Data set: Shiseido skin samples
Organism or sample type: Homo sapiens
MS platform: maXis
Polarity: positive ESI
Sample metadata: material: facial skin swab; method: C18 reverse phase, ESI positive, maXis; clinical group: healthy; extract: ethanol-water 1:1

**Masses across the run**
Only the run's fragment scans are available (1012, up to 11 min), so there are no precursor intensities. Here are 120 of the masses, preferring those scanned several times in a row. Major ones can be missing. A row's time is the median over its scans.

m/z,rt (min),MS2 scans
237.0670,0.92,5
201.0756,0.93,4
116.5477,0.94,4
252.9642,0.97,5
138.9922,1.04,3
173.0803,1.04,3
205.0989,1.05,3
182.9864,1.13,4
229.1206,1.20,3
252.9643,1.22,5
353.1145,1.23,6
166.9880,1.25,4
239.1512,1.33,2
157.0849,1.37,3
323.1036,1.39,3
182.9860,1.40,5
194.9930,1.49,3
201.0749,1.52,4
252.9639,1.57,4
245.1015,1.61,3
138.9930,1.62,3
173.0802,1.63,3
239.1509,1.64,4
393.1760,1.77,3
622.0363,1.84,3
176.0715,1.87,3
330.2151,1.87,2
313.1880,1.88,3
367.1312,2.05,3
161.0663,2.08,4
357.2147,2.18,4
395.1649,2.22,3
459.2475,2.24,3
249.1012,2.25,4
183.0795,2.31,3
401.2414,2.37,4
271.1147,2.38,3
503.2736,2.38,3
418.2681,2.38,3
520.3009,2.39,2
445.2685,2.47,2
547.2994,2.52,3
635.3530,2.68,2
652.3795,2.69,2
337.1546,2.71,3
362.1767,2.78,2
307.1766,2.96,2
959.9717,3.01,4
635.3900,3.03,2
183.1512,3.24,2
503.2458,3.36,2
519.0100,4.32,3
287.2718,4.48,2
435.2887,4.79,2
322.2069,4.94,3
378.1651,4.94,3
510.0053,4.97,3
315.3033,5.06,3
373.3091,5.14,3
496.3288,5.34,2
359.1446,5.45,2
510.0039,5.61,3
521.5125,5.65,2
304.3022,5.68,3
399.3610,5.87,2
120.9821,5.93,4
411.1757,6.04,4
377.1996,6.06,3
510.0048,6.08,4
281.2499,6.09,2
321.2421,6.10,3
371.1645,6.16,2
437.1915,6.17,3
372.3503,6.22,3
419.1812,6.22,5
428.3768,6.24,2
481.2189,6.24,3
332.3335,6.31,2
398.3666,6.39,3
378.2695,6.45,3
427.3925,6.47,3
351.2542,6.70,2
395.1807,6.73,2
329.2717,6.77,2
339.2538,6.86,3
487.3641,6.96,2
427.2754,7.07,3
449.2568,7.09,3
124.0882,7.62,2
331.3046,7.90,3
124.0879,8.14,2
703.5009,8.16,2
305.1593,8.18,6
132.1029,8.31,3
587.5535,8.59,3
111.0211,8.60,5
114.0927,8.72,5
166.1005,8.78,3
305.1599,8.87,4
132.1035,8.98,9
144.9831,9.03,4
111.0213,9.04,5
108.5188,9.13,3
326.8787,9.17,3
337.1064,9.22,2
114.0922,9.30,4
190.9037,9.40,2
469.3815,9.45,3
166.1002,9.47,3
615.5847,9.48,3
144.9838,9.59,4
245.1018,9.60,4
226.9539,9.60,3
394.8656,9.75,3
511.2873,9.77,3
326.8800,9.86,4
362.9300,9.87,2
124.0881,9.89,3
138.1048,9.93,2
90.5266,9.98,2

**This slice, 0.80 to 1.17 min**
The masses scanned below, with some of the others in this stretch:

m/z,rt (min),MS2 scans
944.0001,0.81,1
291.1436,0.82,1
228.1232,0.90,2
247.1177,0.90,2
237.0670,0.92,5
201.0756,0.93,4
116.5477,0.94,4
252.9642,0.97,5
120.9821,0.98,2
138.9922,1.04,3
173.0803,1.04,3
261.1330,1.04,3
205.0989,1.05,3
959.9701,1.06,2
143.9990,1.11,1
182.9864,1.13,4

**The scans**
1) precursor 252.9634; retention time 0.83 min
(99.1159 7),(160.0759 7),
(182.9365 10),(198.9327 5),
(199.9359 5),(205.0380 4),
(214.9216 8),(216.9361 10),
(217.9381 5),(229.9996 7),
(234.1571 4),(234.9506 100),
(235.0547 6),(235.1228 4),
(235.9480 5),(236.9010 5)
Reads as inorganic or metal-containing ion. Confidence 0.80.

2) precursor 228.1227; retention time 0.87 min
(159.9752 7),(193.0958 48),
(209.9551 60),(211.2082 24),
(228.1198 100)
Ion formula C9H19NNaO4+; adduct and structure open. Another ion of the same compound would help confirm this. Much of the strong signal is not assigned to this ion.

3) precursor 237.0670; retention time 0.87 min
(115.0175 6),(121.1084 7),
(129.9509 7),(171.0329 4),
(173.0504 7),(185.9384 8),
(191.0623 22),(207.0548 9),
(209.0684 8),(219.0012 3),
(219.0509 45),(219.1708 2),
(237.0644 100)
Ion formula probably C14H9N2O2+. A better scan would help confirm this.

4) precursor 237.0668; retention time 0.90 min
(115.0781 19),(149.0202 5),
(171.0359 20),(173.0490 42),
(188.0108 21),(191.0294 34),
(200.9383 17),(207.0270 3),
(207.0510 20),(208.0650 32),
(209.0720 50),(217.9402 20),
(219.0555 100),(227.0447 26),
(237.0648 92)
Ion formula probably C14H9N2O2+. Confidence 0.75.
Peaks: 237.0648 = precursor | 209.0720 = C13H9N2O+ loss of CO
Possible structures for C14H8N2O2 [M+H]+ (probability): Quinolactacide, O=C1c2c([nH]c3ccccc3c2=O)-c2cccn21 0.29 | other 0.71

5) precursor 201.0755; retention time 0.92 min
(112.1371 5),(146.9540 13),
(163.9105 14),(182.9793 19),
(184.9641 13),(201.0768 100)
Reads as inorganic or metal-containing ion. A better scan would help confirm this. Confidence 0.78.

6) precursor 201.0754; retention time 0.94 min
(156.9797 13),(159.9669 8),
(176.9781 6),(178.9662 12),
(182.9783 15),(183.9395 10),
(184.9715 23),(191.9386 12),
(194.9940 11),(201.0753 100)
Reads as inorganic or metal-containing ion. A better scan would help confirm this. Confidence 0.78.

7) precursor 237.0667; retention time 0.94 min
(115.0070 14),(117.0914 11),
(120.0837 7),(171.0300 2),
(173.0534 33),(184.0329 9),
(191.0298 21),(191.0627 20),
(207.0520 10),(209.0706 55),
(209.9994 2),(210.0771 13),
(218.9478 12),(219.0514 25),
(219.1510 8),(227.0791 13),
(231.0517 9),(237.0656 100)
Ion formula C14H9N2O2+; adduct and structure open. A better scan would help confirm this.

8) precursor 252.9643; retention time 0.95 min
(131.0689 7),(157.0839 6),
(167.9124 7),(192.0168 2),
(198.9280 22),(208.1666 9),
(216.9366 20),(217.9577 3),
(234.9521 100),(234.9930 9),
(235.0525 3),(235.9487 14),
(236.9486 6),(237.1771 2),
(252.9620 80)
Reads as inorganic or metal-containing ion. Confidence 0.80.

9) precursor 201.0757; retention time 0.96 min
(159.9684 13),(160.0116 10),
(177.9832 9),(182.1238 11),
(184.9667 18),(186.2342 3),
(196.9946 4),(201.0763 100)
Reads as inorganic or metal-containing ion. A better scan would help confirm this. Confidence 0.78.

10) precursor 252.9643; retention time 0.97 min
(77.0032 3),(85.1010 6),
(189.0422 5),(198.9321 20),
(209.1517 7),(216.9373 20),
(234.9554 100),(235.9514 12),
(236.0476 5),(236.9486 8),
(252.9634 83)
Reads as inorganic or metal-containing ion. Confidence 0.80.

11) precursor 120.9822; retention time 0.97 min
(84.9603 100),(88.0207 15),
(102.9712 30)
Reads as calcium adduct ion (CaCH5O4+). A better scan would help confirm this. Confidence 0.78.

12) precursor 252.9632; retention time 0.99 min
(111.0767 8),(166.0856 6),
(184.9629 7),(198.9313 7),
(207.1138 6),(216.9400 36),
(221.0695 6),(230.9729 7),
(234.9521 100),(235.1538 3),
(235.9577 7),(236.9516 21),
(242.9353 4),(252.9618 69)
Reads as inorganic or metal-containing ion. Confidence 0.80.

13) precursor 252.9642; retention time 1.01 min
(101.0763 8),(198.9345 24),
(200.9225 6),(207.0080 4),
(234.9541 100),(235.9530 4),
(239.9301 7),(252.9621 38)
Reads as inorganic or metal-containing ion. A better scan would help confirm this. Confidence 0.78.

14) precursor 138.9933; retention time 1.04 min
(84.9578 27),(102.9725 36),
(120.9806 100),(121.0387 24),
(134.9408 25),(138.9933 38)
Reads as calcium adduct ion (CaCH7O5+). Confidence 0.79.

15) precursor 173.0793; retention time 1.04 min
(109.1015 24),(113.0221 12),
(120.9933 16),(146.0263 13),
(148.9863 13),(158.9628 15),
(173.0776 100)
Ion formula probably C6H14NaO4+. Another ion of the same compound would help confirm this.

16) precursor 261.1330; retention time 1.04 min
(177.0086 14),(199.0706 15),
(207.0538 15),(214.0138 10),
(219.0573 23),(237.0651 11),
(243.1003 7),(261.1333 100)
Ion formula probably C10H22NaO6+. Another ion of the same compound would help confirm this.

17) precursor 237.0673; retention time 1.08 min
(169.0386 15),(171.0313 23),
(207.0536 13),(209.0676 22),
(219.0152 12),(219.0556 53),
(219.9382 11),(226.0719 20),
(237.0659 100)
Ion formula probably C14H9N2O2+. A better scan would help confirm this. Confidence 0.82.
Peaks: 237.0659 = precursor | 207.0536 = C13H7N2O+ loss of CH2O

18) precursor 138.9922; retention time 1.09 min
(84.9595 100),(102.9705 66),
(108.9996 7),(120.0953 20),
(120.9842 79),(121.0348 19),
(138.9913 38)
Reads as calcium adduct ion (CaCH7O5+). Confidence 0.79.

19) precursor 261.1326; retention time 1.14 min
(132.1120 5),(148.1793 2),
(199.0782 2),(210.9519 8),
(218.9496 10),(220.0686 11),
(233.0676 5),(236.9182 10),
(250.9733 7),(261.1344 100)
Ion formula probably C10H22NaO6+. Another ion of the same compound would help confirm this.

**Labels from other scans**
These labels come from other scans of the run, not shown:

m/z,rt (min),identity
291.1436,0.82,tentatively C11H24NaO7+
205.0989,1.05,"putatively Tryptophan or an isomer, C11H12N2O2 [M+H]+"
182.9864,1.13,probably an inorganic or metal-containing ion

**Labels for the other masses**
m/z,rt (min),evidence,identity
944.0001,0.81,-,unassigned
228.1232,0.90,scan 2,probably C9H19NNaO4+ (the spectrum may be mixed)
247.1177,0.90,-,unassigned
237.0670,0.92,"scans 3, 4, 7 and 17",tentatively C14H9N2O2+
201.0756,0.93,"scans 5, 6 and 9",probably an inorganic or metal-containing ion
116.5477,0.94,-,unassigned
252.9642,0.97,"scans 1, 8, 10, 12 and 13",probably an inorganic or metal-containing ion
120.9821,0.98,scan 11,probably a calcium adduct ion
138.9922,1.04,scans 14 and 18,probably a calcium adduct ion
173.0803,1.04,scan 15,tentatively C6H14NaO4+
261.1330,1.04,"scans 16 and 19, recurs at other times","tentatively C10H22NaO6+ (perhaps background, or a peak's tail)"
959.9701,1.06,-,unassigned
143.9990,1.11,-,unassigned